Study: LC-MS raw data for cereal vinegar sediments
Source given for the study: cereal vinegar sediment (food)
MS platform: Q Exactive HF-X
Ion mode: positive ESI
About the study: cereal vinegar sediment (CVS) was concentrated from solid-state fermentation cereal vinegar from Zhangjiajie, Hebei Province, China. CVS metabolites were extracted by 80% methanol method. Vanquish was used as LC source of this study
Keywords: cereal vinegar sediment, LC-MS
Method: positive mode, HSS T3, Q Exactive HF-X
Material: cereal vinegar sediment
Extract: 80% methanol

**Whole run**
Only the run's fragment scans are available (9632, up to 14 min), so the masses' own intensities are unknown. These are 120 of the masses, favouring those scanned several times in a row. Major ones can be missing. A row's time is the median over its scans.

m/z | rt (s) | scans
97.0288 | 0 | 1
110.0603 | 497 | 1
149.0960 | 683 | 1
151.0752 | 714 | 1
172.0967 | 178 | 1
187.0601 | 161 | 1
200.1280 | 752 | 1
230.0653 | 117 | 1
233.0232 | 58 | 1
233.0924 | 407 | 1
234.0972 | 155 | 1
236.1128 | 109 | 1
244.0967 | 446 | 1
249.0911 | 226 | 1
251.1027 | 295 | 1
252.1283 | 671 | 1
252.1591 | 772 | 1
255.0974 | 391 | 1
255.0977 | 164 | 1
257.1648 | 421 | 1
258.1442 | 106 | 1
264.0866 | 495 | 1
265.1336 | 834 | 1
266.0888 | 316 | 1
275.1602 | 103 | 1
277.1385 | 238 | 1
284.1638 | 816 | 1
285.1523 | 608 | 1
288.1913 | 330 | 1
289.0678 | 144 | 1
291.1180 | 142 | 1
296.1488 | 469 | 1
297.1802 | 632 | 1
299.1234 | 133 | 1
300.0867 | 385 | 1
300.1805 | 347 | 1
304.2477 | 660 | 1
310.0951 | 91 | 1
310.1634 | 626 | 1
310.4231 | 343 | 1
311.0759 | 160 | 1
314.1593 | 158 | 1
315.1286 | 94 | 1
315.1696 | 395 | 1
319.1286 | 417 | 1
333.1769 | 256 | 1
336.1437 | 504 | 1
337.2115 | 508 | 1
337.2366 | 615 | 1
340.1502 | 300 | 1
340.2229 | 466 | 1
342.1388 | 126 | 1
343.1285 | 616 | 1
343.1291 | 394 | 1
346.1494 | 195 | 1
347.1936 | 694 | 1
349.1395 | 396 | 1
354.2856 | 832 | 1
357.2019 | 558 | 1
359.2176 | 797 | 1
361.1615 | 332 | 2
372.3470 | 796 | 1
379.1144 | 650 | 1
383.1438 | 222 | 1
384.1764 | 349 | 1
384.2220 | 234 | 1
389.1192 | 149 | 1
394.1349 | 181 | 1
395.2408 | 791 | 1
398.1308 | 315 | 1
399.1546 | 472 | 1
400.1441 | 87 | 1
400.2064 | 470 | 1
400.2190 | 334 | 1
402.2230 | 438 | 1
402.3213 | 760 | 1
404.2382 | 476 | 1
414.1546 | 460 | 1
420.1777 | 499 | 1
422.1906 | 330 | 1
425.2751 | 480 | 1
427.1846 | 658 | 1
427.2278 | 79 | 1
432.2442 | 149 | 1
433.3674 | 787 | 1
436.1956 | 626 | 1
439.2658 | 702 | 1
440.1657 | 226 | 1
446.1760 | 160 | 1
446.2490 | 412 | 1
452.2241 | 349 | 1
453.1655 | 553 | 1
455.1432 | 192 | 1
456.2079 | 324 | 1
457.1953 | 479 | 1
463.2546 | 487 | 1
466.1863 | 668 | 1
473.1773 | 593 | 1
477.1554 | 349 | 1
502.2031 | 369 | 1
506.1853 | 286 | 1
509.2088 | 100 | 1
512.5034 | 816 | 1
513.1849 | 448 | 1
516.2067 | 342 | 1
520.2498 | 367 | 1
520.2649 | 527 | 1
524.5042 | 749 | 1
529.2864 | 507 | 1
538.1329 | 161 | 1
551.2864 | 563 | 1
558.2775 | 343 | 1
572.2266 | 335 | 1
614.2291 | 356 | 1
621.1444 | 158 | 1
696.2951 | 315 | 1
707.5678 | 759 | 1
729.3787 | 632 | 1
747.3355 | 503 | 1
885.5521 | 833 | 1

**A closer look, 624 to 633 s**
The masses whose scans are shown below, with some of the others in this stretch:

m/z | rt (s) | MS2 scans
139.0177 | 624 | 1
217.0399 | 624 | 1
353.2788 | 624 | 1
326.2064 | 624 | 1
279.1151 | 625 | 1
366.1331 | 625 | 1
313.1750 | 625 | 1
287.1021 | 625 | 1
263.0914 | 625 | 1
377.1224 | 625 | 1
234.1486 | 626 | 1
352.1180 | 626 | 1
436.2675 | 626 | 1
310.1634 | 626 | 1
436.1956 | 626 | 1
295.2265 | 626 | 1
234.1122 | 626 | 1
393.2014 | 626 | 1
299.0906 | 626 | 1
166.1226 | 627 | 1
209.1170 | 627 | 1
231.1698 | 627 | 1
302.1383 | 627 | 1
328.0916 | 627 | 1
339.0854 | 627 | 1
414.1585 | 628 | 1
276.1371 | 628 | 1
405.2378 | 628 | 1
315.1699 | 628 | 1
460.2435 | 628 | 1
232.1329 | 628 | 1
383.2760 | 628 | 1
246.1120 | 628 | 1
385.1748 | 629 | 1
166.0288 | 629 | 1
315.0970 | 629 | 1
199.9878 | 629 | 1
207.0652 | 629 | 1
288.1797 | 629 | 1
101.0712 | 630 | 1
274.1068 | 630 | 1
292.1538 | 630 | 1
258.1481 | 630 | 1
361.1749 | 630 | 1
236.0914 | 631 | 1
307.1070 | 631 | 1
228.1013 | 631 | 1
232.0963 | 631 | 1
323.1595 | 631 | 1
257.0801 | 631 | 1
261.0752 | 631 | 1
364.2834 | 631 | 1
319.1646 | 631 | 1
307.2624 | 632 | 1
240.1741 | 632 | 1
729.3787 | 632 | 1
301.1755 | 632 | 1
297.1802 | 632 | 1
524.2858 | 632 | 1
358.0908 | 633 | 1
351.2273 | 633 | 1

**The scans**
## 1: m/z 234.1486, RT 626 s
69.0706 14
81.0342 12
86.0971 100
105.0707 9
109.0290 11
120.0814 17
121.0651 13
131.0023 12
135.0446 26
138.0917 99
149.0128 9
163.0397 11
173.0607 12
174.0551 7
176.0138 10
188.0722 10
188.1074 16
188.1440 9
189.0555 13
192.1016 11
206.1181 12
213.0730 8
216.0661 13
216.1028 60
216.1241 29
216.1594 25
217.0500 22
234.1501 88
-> The ion is C14H20NO2+. (p = 0.99).
Annotated peaks: 234.1501 C14H20NO2+ precursor; 206.1181 C12H16NO2+ (loss of C2H4); 188.1440 C13H18N+ (loss of CH2O2); 188.1074 C12H14NO+ (loss of C2H6O); 138.0917 C8H12NO+ (loss of C6H8O); 135.0446 C8H7O2+ (loss of C6H13N); 121.0651 C8H9O+; 120.0814 C8H10N+; 109.0290 C6H5O2+; 105.0707 C8H9+; 86.0971 C5H12N+; 81.0342 C5H5O+; 69.0706 C5H9+

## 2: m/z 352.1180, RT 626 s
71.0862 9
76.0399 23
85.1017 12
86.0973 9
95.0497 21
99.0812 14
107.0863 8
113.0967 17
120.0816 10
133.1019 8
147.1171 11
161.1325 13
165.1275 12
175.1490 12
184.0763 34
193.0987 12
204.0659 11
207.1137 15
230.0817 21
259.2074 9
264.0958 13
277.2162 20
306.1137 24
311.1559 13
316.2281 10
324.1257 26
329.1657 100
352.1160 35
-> Neutral losses: CO to 324.1257, CH2O2 to 306.1137. By mass alone: 147.1171 C11H15+, 133.1019 C10H13+, 120.0816 C8H10N+, 113.0967 C7H13O+, 107.0863 C8H11+, 99.0812 C6H11O+, 95.0497 C6H7O+, 86.0973 C5H12N+, 85.1017 C6H13+, 76.0399 C2H6NO2+, 71.0862 C5H11+. No confident formula. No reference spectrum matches.

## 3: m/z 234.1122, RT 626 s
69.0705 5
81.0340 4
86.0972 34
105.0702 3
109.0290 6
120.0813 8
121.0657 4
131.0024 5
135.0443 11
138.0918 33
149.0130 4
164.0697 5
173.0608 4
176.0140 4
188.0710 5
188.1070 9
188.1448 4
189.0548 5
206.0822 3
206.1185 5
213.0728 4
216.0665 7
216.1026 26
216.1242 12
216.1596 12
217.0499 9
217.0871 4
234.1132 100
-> The ion is C13H16NO3+. (p = 0.99).
Annotated peaks: 234.1132 C13H16NO3+ precursor; 217.0871 C13H13O3+ (loss of NH3); 216.1026 C13H14NO2+ (loss of H2O); 206.1185 C12H16NO2+ (loss of CO); 206.0822 C11H12NO3+ (loss of C2H4); 189.0548 C11H9O3+ (loss of C2H7N); 188.1070 C12H14NO+ (loss of CH2O2); 188.0710 C11H10NO2+ (loss of C2H6O); 173.0608 C11H9O2+ (loss of C2H7NO); 138.0918 C8H12NO+ (loss of C5H4O2); 135.0443 C8H7O2+ (loss of C5H9NO); 121.0657 C8H9O+; 120.0813 C8H10N+; 109.0290 C6H5O2+; 105.0702 C8H9+; 86.0972 C5H12N+; 81.0340 C5H5O+; 69.0705 C5H9+

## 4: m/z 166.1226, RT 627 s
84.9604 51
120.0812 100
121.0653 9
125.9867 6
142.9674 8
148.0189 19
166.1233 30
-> Ion formula probably C10H16NO+. The call may need more than this one scan. (p = 0.84).
Annotated peaks: 166.1233 C10H16NO+ precursor; 121.0653 C8H9O+ (loss of C2H7N); 120.0812 C8H10N+ (loss of C2H6O)

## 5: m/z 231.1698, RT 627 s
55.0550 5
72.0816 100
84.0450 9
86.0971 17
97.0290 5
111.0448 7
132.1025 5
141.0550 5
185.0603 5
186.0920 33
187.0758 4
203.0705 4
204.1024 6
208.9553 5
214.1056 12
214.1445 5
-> Likely formula C11H22N2O3 ([M+H]+, ion C11H23N2O3+). (p = 0.99). Class: Carboxylic acids and derivatives.
Annotated peaks: 214.1445 C11H20NO3+ (loss of NH3); 132.1025 C6H14NO2+ (loss of C5H9NO); 111.0448 C6H7O2+; 97.0290 C5H5O2+; 86.0971 C5H12N+; 84.0450 C4H6NO+; 72.0816 C4H10N+; 55.0550 C4H7+

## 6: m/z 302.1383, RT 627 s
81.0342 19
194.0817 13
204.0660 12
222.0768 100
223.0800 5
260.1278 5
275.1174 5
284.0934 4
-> The ion is C17H20NO4+. (p = 0.99).
Annotated peaks: 222.0768 C11H12NO4+ (loss of C6H8); 204.0660 C11H10NO3+ (loss of C6H10O); 194.0817 C10H12NO3+; 81.0342 C5H5O+

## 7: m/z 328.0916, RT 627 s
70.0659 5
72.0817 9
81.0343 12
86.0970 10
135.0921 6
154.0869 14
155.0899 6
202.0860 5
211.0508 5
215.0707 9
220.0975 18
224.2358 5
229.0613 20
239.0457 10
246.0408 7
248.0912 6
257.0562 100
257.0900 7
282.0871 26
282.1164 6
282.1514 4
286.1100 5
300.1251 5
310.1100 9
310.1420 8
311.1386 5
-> Neutral losses: CH2O2 to 282.0871. By mass alone: 154.0869 C8H12NO2+, 135.0921 C8H11N2+, 86.0970 C5H12N+, 81.0343 C5H5O+, 70.0659 C4H8N+. Formula candidates: C16H14N3O5+ 0.14. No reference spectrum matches.

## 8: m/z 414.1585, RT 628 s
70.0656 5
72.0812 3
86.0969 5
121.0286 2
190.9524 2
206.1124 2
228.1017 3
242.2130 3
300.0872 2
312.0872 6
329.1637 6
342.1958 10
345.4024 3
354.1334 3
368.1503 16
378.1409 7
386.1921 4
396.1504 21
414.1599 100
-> Neutral losses: H2O to 396.1504. By mass alone: 121.0286 C7H5O2+, 86.0969 C5H12N+, 72.0812 C4H10N+, 70.0656 C4H8N+. No confident formula. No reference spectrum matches.

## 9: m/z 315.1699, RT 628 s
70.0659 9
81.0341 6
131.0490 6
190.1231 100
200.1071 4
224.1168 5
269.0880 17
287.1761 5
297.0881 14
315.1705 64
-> The ion is C18H23N2O3+. (p = 0.97).
Annotated peaks: 315.1705 C18H23N2O3+ precursor; 287.1761 C17H23N2O2+ (loss of CO); 200.1071 C13H14NO+; 190.1231 C12H16NO+; 131.0490 C9H7O+; 81.0341 C5H5O+; 70.0659 C4H8N+

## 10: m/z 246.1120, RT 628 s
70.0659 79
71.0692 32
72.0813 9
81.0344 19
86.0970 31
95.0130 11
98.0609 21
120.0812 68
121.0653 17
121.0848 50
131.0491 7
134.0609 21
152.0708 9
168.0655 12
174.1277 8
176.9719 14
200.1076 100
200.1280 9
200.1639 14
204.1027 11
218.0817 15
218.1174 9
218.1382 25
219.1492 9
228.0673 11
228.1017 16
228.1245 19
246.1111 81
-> The ion is C14H16NO3+. (p = 1.00).
Annotated peaks: 246.1111 C14H16NO3+ precursor; 218.0817 C12H12NO3+ (loss of C2H4); 204.1027 C12H14NO2+ (loss of C2H2O); 200.1076 C13H14NO+ (loss of CH2O2); 174.1277 C12H16N+ (loss of C2O3); 168.0655 C8H10NO3+ (loss of C6H6); 152.0708 C8H10NO2+ (loss of C6H6O); 134.0609 C8H8NO+; 131.0491 C9H7O+; 121.0653 C8H9O+; 120.0812 C8H10N+; 98.0609 C5H8NO+; 95.0130 C5H3O2+; 81.0344 C5H5O+; 72.0813 C4H10N+; 70.0659 C4H8N+

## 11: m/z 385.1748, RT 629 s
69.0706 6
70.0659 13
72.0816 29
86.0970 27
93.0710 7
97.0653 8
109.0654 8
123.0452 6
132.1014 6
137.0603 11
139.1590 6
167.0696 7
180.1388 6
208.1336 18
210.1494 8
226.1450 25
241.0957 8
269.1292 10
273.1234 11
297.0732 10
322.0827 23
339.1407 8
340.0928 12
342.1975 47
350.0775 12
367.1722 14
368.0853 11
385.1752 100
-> By mass alone: 137.0603 C8H9O2+, 109.0654 C7H9O+, 97.0653 C6H9O+, 86.0970 C5H12N+, 72.0816 C4H10N+, 70.0659 C4H8N+, 69.0706 C5H9+. No confident formula. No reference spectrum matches.

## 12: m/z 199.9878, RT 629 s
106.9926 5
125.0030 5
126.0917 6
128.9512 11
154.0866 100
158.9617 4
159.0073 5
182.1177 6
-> No confident formula. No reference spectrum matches.

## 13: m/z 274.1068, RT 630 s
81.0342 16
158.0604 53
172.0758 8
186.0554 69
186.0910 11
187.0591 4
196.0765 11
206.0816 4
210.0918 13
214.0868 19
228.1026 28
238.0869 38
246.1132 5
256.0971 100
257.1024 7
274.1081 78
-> The ion is C15H16NO4+. (p = 0.99).
Annotated peaks: 274.1081 C15H16NO4+ precursor; 256.0971 C15H14NO3+ (loss of H2O); 246.1132 C14H16NO3+ (loss of CO); 238.0869 C15H12NO2+ (loss of 2 H2O); 228.1026 C14H14NO2+ (loss of CH2O2); 214.0868 C13H12NO2+ (loss of C2H4O2); 210.0918 C14H12NO+ (loss of CH2O2 + H2O); 206.0816 C11H12NO3+ (loss of C4H4O); 196.0765 C13H10NO+ (loss of C2H6O3); 186.0554 C11H8NO2+ (loss of C4H8O2); 172.0758 C11H10NO+; 158.0604 C10H8NO+; 81.0342 C5H5O+

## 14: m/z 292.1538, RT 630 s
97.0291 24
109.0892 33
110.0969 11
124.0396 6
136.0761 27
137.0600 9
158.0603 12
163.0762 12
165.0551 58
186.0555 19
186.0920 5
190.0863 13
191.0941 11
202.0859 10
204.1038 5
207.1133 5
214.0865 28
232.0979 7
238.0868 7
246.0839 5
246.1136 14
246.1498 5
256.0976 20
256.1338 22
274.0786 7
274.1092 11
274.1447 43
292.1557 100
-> The ion is C16H22NO4+. (p = 0.91).
Annotated peaks: 292.1557 C16H22NO4+ precursor; 274.1447 C16H20NO3+ (loss of H2O); 256.1338 C16H18NO2+ (loss of 2 H2O); 246.1498 C15H20NO2+ (loss of CH2O2); 246.1136 C14H16NO3+ (loss of C2H6O); 232.0979 C13H14NO3+ (loss of C3H8O); 214.0865 C13H12NO2+; 191.0941 C11H13NO2+•; 190.0863 C11H12NO2+; 186.0920 C12H12NO+; 165.0551 C9H9O3+; 163.0762 C10H11O2+; 158.0603 C10H8NO+; 137.0600 C8H9O2+; 136.0761 C8H10NO+; 124.0396 C6H6NO2+; 110.0969 C7H12N+; 97.0291 C5H5O2+

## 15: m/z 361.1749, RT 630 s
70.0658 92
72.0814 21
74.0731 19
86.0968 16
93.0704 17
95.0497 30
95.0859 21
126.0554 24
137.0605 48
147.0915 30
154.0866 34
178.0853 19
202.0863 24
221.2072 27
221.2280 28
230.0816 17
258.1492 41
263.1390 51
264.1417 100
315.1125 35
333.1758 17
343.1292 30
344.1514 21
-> By mass alone: 154.0866 C8H12NO2+, 137.0605 C8H9O2+, 126.0554 C6H8NO2+, 95.0859 C7H11+, 95.0497 C6H7O+, 93.0704 C7H9+, 86.0968 C5H12N+, 72.0814 C4H10N+, 70.0658 C4H8N+. No confident formula. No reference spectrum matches.

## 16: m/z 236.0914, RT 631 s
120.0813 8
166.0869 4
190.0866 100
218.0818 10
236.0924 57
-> Likely formula C12H13NO4 ([M+H]+, ion C12H14NO4+). (p = 0.98). Class: Carboxylic acids and derivatives.
Annotated peaks: 236.0924 C12H14NO4+ precursor; 218.0818 C12H12NO3+ (loss of H2O); 190.0866 C11H12NO2+ (loss of CH2O2); 166.0869 C9H12NO2+ (loss of C3H2O2); 120.0813 C8H10N+

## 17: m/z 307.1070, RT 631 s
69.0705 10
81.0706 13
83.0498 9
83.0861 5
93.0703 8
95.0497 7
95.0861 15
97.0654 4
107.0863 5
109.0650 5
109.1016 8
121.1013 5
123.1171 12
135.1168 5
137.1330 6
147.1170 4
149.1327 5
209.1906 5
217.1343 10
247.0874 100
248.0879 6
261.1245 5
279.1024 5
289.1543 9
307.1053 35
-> Ion formula probably C18H15N2O3+. The call may need more than this one scan. (p = 0.65).
Annotated peaks: 247.0874 C16H11N2O+ (loss of C2H4O2); 109.0650 C7H9O+; 97.0654 C6H9O+; 95.0497 C6H7O+; 93.0703 C7H9+; 83.0498 C5H7O+; 81.0706 C6H9+

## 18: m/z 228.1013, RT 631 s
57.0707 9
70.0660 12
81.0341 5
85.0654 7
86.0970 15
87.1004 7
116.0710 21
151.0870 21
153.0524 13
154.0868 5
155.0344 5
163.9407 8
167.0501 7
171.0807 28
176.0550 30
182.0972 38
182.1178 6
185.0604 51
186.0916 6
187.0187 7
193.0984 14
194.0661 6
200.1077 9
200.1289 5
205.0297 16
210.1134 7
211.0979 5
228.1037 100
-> Ion formula probably C14H14NO2+.

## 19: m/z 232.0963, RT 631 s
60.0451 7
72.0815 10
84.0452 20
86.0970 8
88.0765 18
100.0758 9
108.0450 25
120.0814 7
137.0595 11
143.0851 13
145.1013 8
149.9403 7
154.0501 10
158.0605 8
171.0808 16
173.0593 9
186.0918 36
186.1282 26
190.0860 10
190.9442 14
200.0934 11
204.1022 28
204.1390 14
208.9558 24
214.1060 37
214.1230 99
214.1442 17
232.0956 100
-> Ion formula probably C13H14NO3+. This scan alone may not settle the call.

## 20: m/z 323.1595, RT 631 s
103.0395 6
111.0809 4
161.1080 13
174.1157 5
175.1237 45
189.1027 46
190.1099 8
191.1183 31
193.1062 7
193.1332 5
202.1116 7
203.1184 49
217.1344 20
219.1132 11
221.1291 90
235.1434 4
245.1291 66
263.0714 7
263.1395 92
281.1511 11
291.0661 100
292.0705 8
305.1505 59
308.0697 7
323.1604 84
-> Ion formula probably C16H23N2O5+. This scan alone may not settle the call. (p = 0.88).
Annotated peaks: 323.1604 C16H23N2O5+ precursor; 305.1505 C16H21N2O4+ (loss of H2O); 281.1511 C14H21N2O4+ (loss of C2H2O); 263.1395 C14H19N2O3+ (loss of C2H4O2); 245.1291 C14H17N2O2+ (loss of C2H6O3); 221.1291 C12H17N2O2+; 219.1132 C12H15N2O2+; 217.1344 C13H17N2O+; 203.1184 C12H15N2O+; 191.1183 C11H15N2O+; 189.1027 C11H13N2O+; 175.1237 C11H15N2+; 161.1080 C10H13N2+; 111.0809 C7H11O+; 103.0395 C4H7O3+

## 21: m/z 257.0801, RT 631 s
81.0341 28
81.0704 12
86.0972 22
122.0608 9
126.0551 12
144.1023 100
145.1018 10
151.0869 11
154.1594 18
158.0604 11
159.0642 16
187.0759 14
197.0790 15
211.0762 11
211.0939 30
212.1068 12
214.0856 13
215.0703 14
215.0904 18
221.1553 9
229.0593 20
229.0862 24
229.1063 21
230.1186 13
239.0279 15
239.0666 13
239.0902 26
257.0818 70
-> Neutral losses: CO to 229.0862, C2H2O to 215.0703, CH2O2 to 211.0762. By mass alone: 151.0869 C8H11N2O+, 145.1018 C11H13+, 126.0551 C6H8NO2+, 122.0608 C7H8NO+, 86.0972 C5H12N+, 81.0704 C6H9+, 81.0341 C5H5O+. No confident formula. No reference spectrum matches.

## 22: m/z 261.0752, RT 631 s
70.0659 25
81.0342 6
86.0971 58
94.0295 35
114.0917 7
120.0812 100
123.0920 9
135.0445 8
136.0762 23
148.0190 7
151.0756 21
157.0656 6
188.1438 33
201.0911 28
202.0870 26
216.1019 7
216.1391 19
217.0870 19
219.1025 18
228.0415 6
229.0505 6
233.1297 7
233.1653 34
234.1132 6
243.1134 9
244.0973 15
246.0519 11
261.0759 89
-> Neutral losses: CO2 to 217.0870. By mass alone: 123.0920 C7H11N2+, 114.0917 C6H12NO+, 94.0295 C5H4NO+, 86.0971 C5H12N+, 81.0342 C5H5O+, 70.0659 C4H8N+. No confident formula. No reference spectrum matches.

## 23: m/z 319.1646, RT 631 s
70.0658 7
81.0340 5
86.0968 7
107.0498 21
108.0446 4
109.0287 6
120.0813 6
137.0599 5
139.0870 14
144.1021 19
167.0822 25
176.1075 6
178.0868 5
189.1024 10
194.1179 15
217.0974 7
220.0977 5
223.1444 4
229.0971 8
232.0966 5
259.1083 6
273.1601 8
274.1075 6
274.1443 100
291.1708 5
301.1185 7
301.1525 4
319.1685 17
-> Likely formula C17H22N2O4 ([M+H]+, ion C17H23N2O4+). (p = 0.78).
Annotated peaks: 319.1685 C17H23N2O4+ precursor; 291.1708 C16H23N2O3+ (loss of CO); 274.1443 C16H20NO3+ (loss of CH3NO); 273.1601 C16H21N2O2+ (loss of CH2O2); 259.1083 C14H15N2O3+ (loss of C3H8O); 223.1444 C12H19N2O2+ (loss of C5H4O2); 220.0977 C12H14NO3+ (loss of C5H9NO); 217.0974 C12H13N2O2+; 194.1179 C11H16NO2+; 189.1024 C11H13N2O+; 178.0868 C10H12NO2+; 176.1075 C11H14NO+; 167.0822 C8H11N2O2+; 144.1021 C7H14NO2+; 139.0870 C7H11N2O+; 137.0599 C8H9O2+; 120.0813 C8H10N+; 109.0287 C6H5O2+; 108.0446 C6H6NO+; 107.0498 C7H7O+; 86.0968 C5H12N+; 81.0340 C5H5O+; 70.0658 C4H8N+

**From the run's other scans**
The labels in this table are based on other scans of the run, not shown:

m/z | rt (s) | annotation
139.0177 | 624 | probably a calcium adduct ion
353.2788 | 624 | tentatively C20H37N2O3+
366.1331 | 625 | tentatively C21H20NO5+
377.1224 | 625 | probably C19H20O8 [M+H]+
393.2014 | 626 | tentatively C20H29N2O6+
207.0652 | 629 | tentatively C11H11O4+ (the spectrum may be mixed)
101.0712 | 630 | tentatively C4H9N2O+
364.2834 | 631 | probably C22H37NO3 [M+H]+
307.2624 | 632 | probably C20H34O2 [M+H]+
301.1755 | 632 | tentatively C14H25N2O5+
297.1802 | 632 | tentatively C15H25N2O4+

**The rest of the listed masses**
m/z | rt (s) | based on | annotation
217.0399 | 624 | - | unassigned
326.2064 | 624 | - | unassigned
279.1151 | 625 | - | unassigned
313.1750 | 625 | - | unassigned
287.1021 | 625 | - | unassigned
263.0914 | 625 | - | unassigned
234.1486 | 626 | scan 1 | C14H20NO2+
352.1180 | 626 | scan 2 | unassigned
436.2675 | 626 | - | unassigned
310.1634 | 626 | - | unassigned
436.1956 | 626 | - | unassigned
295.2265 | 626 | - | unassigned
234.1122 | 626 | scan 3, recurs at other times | C13H16NO3+ (perhaps background, or a peak's tail)
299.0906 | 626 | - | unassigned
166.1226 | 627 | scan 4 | tentatively C10H16NO+
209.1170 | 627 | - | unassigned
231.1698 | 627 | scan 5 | probably C11H22N2O3 [M+H]+
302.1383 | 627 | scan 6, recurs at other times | C17H20NO4+ (perhaps background, or a peak's tail)
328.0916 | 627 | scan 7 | unassigned
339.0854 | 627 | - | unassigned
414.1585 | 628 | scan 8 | unassigned
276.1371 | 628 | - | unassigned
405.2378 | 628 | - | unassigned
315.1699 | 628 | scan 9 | C18H23N2O3+
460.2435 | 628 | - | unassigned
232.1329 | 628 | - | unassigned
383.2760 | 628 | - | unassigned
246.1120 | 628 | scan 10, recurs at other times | C14H16NO3+ (perhaps background, or a peak's tail)
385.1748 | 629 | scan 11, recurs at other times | unassigned (perhaps background, or a peak's tail)
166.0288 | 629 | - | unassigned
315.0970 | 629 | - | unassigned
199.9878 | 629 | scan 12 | unassigned
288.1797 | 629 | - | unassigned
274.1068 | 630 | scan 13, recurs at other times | C15H16NO4+ (perhaps background, or a peak's tail)
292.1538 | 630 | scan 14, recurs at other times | C16H22NO4+ (perhaps background, or a peak's tail)
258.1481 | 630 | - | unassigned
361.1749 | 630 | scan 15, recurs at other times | unassigned (perhaps background, or a peak's tail)
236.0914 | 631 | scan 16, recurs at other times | probably C12H13NO4 [M+H]+ (perhaps background, or a peak's tail)
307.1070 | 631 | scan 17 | tentatively C18H15N2O3+
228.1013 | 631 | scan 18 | tentatively C14H14NO2+
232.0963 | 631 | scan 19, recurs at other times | tentatively C13H14NO3+ (perhaps background, or a peak's tail)
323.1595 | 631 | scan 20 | tentatively C16H23N2O5+
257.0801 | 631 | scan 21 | unassigned
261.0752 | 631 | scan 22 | unassigned
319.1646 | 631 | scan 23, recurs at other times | probably C17H22N2O4 [M+H]+ (perhaps background, or a peak's tail)
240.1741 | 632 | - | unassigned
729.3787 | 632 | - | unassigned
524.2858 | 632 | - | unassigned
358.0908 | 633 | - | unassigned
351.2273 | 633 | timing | probably [M+2Na-H]+ of the molecule that gives 307.2624 (C20H34O2)

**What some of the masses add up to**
- At 632 s, 2 masses probably come from one molecule, C20H34O2: 307.2624 [M+H]+ and 351.2273 [M+2Na-H]+.